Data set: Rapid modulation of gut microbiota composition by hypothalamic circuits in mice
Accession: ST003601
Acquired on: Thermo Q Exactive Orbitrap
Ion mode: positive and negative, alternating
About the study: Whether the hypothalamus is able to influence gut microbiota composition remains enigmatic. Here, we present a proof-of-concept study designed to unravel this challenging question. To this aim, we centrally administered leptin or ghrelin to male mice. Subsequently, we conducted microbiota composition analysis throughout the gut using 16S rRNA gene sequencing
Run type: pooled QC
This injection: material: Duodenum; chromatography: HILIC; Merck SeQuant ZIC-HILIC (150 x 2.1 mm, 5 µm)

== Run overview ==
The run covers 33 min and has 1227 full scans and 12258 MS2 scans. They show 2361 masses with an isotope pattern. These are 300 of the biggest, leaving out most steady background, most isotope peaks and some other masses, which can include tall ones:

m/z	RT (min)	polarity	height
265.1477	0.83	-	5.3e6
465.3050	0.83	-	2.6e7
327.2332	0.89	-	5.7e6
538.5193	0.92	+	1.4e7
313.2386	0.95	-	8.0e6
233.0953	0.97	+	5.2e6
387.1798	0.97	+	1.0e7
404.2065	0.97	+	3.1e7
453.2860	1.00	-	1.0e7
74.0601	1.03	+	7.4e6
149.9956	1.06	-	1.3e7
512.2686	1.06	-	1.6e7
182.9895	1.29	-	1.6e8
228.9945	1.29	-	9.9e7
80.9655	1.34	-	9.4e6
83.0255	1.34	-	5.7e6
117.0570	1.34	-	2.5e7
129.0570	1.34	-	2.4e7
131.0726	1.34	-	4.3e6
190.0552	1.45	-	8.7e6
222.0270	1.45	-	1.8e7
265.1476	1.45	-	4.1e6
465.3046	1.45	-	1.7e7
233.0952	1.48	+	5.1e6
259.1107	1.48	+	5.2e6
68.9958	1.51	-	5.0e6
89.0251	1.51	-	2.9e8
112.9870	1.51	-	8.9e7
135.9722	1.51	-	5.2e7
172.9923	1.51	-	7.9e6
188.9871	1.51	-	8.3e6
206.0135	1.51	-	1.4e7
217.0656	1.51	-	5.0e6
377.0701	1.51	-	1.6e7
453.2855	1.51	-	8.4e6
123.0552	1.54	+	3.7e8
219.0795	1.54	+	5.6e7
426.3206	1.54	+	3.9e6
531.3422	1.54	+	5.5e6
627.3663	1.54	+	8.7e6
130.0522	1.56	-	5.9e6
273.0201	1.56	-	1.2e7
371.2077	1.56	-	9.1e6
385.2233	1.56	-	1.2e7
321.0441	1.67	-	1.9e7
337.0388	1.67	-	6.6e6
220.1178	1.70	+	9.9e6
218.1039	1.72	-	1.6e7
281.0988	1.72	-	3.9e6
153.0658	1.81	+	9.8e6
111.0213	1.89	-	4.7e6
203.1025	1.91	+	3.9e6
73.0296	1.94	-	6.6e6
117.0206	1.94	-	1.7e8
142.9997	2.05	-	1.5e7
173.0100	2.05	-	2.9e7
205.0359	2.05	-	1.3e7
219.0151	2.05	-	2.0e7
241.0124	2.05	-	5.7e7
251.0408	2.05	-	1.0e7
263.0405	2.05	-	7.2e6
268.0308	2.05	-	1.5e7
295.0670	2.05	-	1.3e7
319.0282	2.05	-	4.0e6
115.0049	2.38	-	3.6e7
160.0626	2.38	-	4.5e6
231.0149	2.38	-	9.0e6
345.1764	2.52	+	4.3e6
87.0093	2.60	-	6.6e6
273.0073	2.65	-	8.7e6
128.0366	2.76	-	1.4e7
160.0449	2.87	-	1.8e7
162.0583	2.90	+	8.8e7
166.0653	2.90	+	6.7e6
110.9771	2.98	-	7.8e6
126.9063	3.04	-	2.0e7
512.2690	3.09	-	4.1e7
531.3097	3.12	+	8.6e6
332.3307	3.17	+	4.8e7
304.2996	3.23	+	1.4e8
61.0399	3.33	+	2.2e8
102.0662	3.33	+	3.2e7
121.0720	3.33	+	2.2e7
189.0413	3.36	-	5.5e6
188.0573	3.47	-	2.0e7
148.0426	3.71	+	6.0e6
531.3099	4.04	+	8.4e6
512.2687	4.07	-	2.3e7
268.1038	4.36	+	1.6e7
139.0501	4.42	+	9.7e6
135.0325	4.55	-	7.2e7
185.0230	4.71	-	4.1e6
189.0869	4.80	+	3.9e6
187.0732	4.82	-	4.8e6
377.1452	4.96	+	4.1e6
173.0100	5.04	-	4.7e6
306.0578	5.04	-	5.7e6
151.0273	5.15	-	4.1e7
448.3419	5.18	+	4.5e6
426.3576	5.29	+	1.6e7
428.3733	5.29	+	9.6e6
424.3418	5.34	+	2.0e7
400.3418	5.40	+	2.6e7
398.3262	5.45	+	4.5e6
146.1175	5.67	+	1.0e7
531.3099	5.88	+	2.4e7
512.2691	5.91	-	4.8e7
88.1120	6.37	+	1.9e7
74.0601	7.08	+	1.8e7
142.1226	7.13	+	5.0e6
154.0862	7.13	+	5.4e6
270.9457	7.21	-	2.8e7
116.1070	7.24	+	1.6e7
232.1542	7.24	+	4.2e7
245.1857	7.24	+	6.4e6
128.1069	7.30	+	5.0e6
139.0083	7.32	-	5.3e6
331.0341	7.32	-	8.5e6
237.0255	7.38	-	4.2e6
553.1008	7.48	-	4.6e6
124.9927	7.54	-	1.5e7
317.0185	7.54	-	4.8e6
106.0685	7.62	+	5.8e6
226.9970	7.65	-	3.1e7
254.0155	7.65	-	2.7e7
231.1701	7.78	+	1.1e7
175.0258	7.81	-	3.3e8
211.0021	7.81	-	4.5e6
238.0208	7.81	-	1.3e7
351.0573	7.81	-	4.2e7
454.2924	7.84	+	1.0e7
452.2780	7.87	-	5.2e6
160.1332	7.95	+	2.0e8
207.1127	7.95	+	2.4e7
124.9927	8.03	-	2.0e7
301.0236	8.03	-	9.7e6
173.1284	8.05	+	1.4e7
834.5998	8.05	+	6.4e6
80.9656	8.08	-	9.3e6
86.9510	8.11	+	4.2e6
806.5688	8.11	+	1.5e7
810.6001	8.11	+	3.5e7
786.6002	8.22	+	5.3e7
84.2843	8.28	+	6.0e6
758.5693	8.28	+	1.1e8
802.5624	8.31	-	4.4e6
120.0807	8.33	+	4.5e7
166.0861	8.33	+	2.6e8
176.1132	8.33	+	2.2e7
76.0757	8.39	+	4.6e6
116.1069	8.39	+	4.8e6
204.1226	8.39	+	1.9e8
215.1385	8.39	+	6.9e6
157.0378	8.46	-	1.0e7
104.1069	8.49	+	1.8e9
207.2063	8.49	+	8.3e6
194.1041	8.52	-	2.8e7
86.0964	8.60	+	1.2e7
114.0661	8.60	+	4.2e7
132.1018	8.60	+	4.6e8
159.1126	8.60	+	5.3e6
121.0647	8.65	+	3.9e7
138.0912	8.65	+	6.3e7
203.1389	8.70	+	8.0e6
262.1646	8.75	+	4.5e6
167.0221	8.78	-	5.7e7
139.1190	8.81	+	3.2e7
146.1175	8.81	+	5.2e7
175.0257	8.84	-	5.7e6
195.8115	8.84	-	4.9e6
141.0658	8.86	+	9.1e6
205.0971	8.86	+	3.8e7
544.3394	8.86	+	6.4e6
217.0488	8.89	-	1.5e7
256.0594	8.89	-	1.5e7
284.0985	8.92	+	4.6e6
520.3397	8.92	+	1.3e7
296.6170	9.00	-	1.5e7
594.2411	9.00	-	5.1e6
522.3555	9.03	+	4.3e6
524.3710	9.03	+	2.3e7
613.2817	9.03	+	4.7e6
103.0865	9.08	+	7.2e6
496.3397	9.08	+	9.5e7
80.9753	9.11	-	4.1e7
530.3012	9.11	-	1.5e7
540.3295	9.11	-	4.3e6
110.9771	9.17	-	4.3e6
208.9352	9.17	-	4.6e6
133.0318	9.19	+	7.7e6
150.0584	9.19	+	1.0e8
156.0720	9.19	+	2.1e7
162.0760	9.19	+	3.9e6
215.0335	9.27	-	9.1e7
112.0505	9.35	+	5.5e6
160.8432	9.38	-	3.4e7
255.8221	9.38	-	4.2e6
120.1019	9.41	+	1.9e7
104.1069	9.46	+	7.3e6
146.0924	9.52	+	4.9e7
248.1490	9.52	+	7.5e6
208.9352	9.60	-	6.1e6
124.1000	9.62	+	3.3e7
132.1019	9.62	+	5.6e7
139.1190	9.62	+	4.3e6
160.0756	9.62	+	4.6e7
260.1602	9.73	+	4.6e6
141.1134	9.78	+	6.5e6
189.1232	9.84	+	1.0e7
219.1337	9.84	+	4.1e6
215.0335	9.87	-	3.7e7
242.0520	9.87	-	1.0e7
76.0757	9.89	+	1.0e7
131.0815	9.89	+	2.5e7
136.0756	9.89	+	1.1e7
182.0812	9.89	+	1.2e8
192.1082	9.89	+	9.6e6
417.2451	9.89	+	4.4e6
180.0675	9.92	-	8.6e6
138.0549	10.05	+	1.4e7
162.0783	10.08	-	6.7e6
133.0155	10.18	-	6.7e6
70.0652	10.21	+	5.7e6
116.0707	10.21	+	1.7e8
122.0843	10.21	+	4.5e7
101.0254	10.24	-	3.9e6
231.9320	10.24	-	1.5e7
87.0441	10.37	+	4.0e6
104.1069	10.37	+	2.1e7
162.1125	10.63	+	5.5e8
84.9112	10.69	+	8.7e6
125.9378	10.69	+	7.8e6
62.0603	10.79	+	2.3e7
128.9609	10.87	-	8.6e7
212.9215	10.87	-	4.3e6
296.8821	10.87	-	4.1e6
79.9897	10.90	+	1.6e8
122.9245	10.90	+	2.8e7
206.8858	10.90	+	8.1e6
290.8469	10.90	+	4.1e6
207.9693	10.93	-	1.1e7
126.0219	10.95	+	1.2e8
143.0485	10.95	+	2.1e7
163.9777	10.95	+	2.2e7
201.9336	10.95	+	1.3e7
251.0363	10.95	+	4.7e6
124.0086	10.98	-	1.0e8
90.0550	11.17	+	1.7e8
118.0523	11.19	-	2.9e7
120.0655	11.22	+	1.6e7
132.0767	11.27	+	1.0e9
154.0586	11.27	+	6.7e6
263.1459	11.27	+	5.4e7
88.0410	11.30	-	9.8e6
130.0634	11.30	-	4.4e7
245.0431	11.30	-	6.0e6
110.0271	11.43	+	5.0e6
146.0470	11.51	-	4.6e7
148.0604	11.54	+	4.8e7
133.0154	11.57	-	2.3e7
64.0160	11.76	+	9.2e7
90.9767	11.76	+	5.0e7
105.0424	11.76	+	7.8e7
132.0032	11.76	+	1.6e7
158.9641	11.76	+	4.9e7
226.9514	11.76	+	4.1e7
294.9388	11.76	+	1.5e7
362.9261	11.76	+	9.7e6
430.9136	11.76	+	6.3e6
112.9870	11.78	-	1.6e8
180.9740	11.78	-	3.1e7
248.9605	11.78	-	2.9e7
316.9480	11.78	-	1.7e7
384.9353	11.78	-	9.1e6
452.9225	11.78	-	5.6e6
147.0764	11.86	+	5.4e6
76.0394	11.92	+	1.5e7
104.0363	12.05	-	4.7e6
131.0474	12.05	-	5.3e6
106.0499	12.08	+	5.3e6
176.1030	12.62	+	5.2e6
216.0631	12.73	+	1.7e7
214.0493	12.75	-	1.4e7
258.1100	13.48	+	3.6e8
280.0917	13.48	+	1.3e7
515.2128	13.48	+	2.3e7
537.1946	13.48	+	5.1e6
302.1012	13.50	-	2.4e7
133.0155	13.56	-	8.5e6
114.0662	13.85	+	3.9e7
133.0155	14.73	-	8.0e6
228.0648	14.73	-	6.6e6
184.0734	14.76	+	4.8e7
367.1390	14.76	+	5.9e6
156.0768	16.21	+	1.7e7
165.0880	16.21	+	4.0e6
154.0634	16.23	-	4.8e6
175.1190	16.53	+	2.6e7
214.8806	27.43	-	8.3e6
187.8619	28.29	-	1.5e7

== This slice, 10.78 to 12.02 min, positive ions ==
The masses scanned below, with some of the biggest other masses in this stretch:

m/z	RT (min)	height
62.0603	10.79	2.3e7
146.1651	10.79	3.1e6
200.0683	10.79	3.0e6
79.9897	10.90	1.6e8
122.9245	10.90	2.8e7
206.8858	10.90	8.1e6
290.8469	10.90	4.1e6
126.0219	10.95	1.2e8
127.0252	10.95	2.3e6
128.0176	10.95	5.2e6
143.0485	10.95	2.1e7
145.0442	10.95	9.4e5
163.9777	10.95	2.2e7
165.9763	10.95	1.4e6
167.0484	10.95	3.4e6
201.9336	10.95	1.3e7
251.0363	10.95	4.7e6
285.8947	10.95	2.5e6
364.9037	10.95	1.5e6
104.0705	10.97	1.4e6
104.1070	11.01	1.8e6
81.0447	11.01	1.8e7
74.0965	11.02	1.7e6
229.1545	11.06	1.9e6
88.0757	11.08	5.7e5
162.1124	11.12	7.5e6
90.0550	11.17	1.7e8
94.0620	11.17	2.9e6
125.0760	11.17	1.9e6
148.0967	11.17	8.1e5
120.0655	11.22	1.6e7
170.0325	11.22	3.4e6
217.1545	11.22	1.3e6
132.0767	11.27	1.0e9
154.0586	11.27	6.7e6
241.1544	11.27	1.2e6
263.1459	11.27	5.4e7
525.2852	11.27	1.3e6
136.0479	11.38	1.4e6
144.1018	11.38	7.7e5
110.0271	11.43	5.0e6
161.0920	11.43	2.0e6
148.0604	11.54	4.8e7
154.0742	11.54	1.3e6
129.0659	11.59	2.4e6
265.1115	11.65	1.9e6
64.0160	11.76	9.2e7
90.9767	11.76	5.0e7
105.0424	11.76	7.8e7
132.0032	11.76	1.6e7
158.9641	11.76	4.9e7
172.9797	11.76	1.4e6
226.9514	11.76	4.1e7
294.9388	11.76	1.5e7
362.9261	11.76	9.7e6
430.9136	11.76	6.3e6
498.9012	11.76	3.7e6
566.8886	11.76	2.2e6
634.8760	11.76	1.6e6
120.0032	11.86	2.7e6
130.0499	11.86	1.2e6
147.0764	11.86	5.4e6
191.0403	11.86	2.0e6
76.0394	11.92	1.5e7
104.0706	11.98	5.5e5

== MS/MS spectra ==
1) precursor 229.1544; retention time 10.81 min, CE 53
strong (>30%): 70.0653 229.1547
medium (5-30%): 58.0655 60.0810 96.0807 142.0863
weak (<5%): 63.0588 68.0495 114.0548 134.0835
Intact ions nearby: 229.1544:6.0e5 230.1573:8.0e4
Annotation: Composition C11H21N2O3+; not identified further. Estimated probability 0.99. Likely class: Carboxylic acids and derivatives.

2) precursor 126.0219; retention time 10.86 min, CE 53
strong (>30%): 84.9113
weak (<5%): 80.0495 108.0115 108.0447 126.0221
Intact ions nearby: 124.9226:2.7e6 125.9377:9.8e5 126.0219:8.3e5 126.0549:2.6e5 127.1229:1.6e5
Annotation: Composition C2H8NO3S+; not identified further. This scan alone may not settle the call. Some main peaks are unassigned, so the spectrum may be mixed. The spectrum may be mixed.

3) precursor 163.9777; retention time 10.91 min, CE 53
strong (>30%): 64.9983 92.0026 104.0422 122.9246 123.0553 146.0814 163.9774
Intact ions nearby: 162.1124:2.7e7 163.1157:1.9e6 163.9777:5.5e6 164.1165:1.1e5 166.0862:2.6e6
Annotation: Composition C2H7KNO3S+; not identified further. This ion alone may not settle the call. Some main peaks are unassigned, so the spectrum may be mixed.

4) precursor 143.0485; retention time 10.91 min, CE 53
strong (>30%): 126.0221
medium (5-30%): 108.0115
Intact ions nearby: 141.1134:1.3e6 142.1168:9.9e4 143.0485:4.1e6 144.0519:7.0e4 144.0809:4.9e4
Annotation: Neutral losses: NH3 to 126.0221, H2O + NH3 to 108.0115. [M+NH4]+ of C2H7NO3S, probably Taurine, NCCS(=O)(=O)O. Estimated probability 0.78.
Chance of each structure for C2H7NO3S [M+NH4]+: Taurine, NCCS(=O)(=O)O (78%); something else (22%)

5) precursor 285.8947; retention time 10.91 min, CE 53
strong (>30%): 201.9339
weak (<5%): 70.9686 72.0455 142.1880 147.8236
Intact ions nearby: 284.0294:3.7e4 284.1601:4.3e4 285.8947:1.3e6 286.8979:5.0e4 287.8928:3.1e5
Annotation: Likely inorganic or metal-containing ion. Estimated probability 0.65.

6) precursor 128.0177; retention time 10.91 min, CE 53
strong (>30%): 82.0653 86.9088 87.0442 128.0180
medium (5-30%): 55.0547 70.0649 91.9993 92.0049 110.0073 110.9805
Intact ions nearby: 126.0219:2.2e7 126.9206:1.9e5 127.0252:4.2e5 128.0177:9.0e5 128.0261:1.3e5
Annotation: Neutral losses: H2O to 110.0073.

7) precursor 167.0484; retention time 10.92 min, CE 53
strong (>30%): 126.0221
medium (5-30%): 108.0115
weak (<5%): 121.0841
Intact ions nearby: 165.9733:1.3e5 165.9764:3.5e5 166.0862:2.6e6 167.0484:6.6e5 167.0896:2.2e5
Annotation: Composition C4H11N2O3S+; not identified further. Estimated probability 0.99. Likely class: Organic sulfonic acids and derivatives.

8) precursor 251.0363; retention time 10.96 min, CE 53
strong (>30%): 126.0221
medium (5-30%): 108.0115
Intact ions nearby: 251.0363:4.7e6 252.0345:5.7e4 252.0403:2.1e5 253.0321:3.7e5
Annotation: Elutes with scan 4, and the two masses fit one molecule, C2H7NO3S, as [M+NH4]+ there and [2M+H]+ here. The ion is then C4H15N2O6S2+.

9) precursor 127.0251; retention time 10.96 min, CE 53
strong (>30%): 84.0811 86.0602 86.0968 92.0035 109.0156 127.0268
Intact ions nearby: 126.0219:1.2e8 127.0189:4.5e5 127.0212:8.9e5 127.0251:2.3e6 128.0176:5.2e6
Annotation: Neutral losses: H2O to 109.0156. Best ion formula, uncertain: C2H8NO3S+. What was isolated is the M+1 isotope of that ion.

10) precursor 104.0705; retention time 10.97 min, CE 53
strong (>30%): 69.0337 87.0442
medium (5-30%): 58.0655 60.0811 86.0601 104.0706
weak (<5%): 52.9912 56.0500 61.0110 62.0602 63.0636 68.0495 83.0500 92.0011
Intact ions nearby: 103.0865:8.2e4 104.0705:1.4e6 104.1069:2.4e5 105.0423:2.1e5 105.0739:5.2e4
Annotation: C4H9NO2, seen as [M+H]+. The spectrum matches gamma-Aminobutyric acid, NCCCC(=O)O (MSI level 2). The isomer 3-aminoisobutanoic acid (CC(CN)C(=O)O) fits about as well. (Organic acids and derivatives > Carboxylic acids and derivatives)

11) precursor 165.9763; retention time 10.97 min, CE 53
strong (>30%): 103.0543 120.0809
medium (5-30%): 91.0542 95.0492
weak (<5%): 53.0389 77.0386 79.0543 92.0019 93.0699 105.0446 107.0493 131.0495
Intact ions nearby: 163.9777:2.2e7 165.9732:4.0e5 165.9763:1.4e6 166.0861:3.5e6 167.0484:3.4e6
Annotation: No confident match or formula. The spectrum may be mixed.

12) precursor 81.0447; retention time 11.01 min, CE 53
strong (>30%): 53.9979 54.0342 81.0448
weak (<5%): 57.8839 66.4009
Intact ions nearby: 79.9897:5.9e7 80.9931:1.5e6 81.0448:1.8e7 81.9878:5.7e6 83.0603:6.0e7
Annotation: Neutral losses: HCN to 54.0342. C4H5N2+; most likely C4H4N2 as [M+H]+. No structure assigned. Estimated probability 0.88.
Chance of each structure for C4H4N2 [M+H]+: Pyrimidine, c1cncnc1 (29%); Pyridazine, c1ccnnc1 (7%); Pyrazine, c1cnccn1 (7%); something else (57%)

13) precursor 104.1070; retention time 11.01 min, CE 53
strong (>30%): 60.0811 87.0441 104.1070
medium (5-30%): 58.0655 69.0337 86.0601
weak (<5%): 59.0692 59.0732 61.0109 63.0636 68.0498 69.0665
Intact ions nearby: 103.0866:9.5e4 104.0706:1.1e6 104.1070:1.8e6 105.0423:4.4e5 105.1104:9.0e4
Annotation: Neutral losses: C2H6O to 58.0655. Composition C5H14NO+; not identified further.

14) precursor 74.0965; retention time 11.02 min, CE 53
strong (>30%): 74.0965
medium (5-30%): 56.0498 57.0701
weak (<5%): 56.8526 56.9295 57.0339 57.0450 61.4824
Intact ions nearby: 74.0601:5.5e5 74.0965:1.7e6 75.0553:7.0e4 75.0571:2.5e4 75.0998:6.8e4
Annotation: Neutral losses: NH3 to 57.0701. Composition C4H12N+; not identified further.

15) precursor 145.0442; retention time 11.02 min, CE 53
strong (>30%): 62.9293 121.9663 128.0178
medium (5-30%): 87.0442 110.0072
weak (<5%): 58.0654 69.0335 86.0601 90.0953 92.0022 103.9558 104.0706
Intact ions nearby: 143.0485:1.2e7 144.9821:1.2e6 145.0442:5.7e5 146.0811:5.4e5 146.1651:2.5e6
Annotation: Neutral losses: NH3 to 128.0178. The spectrum may be mixed.

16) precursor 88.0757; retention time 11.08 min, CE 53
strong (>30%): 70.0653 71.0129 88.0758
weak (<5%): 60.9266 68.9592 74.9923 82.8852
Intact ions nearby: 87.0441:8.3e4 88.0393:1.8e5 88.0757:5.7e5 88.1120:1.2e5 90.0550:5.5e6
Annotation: Neutral losses: H2O to 70.0653. C4H10NO+; most likely C4H9NO as [M+H]+. No structure assigned.

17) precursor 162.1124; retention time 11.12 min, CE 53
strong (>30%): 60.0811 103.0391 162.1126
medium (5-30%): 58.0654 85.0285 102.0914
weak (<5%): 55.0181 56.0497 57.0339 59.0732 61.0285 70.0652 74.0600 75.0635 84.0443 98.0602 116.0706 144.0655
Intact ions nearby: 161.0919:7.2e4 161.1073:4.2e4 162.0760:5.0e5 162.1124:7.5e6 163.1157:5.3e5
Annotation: Composition C7H16NO3+; not identified further. Estimated probability 1.00. Likely class: Organonitrogen compounds.

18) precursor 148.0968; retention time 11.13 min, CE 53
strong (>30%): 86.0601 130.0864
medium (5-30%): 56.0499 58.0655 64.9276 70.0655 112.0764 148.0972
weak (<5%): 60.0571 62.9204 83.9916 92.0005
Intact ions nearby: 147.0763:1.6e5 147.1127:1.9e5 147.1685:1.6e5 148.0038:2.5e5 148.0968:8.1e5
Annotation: Composition C6H14NO3+; not identified further. Estimated probability 1.00.

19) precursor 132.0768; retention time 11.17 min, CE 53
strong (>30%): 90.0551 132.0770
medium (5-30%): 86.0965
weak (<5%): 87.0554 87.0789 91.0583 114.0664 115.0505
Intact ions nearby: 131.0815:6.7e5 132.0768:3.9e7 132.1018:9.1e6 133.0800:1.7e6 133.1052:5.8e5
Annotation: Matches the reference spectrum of Creatine. Formula C4H9N3O2, ion [M+H]+, structure CN(CC(=O)O)C(=N)N. Compound class: Organic acids and derivatives > Carboxylic acids and derivatives.

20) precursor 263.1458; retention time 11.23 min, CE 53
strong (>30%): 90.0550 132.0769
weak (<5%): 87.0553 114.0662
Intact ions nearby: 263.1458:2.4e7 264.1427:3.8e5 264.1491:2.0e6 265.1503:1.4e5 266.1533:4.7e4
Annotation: Appears at about the same time as scan 19, and together they fit one molecule, C4H9N3O2, as [M+H]+ there and [2M+H]+ here. The ion is then C8H19N6O4+.

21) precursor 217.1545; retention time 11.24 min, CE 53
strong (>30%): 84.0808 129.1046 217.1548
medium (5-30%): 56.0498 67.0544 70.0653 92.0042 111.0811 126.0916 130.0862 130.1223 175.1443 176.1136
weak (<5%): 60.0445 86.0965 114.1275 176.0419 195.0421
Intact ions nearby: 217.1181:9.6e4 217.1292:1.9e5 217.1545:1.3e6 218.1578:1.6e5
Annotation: C10H21N2O3+; most likely C10H20N2O3 as [M+H]+. No structure assigned. Estimated probability 0.97. Likely class: Carboxylic acids and derivatives.
Chance of each structure for C10H20N2O3 [M+H]+: N2-acetyl,N6,N6-dimethyllysine, CC(=O)NC(CCCCN(C)C)C(=O)O (48%); something else (52%)

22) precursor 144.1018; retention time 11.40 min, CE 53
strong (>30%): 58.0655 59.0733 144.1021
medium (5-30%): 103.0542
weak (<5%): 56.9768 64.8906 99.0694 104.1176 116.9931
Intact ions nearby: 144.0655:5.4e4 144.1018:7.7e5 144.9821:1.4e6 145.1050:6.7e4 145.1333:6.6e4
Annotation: Composition C7H14NO2+; not identified further. Estimated probability 1.00.

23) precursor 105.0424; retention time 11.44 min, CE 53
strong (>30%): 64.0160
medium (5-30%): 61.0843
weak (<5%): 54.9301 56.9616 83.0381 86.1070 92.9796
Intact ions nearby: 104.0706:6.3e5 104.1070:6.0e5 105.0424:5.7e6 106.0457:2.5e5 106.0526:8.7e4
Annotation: Composition C4H6N2Na+; not identified further. This ion alone may not settle the call. Estimated probability 0.98.

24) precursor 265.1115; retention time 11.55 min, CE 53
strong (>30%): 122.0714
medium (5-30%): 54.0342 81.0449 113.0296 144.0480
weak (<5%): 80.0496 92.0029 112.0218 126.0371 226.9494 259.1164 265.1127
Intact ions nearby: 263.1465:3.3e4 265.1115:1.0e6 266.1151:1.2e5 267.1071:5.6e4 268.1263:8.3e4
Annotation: C12H17N4OS, seen as [M]+. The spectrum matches Thiamine, Cc1ncc(C[n+]2csc(CCO)c2C)c(=N)[nH]1 (MSI level 2). Belongs to Organoheterocyclic compounds > Diazines.

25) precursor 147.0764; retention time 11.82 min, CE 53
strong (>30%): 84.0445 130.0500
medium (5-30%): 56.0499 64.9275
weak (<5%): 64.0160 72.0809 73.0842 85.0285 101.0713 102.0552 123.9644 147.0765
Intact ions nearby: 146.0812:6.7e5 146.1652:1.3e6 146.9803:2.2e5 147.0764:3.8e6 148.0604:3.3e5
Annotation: Best structure, with high confidence: Glutamine, NC(=O)CCC(N)C(=O)O (C5H10N2O3, [M+H]+). Estimated probability 0.91. Likely class: Carboxylic acids and derivatives.
Chance of each structure for C5H10N2O3 [M+H]+: Glutamine, NC(=O)CCC(N)C(=O)O (91%); something else (9%)

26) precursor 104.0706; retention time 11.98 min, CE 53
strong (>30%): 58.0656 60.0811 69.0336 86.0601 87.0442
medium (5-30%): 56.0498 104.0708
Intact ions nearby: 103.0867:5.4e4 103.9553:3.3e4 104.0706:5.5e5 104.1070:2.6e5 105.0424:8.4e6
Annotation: C4H10NO2+; most likely C4H9NO2 as [M+H]+. No structure assigned. Estimated probability 0.87.

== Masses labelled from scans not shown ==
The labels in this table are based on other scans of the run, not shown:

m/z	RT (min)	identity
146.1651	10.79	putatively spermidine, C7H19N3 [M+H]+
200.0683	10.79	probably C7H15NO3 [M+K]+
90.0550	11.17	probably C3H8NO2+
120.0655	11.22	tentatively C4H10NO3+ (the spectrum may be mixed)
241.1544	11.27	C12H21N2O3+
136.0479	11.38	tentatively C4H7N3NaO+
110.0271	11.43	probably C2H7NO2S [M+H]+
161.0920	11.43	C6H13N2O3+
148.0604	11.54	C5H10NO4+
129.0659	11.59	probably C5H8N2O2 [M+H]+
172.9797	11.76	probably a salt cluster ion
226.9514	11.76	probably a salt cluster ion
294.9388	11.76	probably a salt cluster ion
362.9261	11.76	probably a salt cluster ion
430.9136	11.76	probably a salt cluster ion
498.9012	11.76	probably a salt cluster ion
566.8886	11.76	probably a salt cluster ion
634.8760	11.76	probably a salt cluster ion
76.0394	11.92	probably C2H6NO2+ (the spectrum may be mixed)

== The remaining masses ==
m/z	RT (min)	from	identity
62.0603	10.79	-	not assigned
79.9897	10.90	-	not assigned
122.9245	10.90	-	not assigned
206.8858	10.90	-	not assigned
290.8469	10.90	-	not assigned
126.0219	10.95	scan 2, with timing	probably [M+H]+ of the molecule that gives 143.0485 (likely Taurine)
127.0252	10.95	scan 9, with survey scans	probably an isotope peak of 126.0219
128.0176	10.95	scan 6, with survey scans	probably an isotope peak of 126.0219
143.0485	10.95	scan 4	likely Taurine, C2H7NO3S [M+NH4]+
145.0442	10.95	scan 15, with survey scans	probably an isotope peak of 143.0485
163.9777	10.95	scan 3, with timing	probably [M+K]+ of the molecule that gives 143.0485 (likely Taurine)
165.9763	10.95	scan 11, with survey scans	probably an isotope peak of 163.9777
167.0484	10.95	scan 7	C4H11N2O3S+
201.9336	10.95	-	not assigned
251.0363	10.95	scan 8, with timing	probably [2M+H]+ of the molecule that gives 143.0485 (likely Taurine)
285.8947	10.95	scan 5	probably an inorganic or metal-containing ion
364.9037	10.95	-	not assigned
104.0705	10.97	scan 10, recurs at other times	putatively gamma-Aminobutyric acid or an isomer, C4H9NO2 [M+H]+ (perhaps background, or a peak's tail)
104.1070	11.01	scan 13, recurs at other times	probably C5H14NO+ (perhaps background, or a peak's tail)
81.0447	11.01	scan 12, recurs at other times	probably C4H4N2 [M+H]+ (perhaps background, or a peak's tail)
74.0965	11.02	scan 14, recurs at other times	probably C4H12N+ (perhaps background, or a peak's tail)
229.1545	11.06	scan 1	C11H21N2O3+
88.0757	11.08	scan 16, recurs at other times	probably C4H9NO [M+H]+ (perhaps background, or a peak's tail)
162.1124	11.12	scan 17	C7H16NO3+
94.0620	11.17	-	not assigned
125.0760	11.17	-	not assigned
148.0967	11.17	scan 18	C6H14NO3+
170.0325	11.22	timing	probably [M+K]+ of the molecule that gives 132.0767 (putatively Creatine)
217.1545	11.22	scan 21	probably C10H20N2O3 [M+H]+
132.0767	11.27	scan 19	putatively Creatine, C4H9N3O2 [M+H]+
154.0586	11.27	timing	probably [M+Na]+ of the molecule that gives 132.0767 (putatively Creatine)
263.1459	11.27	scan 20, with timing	probably [2M+H]+ of the molecule that gives 132.0767 (putatively Creatine)
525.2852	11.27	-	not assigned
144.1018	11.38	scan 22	C7H14NO2+
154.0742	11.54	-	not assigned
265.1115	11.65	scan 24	putatively Thiamine, C12H17N4OS [M]+
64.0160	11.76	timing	probably an in-source fragment of the molecule that gives 105.0424 (C4H6N2Na+)
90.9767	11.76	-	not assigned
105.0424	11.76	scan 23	probably C4H6N2Na+
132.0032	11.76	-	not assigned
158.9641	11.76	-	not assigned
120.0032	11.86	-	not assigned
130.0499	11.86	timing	probably [M+H-NH3]+ of the molecule that gives 147.0764 (Glutamine)
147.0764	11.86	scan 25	Glutamine, C5H10N2O3 [M+H]+
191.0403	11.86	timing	probably [M+2Na-H]+ of the molecule that gives 147.0764 (Glutamine)
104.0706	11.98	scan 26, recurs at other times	probably C4H9NO2 [M+H]+ (perhaps background, or a peak's tail)

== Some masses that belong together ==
- At 10.95 min, 4 masses probably come from one molecule, likely Taurine (C2H7NO3S): 143.0485 [M+NH4]+, 126.0219 [M+H]+, 163.9777 [M+K]+ and 251.0363 [2M+H]+.
- At 11.27 min, 4 masses probably come from one molecule, putatively Creatine (C4H9N3O2): 132.0767 [M+H]+, 154.0586 [M+Na]+, 170.0325 [M+K]+ and 263.1459 [2M+H]+.
- At 11.86 min, 3 masses probably come from one molecule, Glutamine (C5H10N2O3): 147.0764 [M+H]+, 191.0403 [M+2Na-H]+ and 130.0499 [M+H-NH3]+.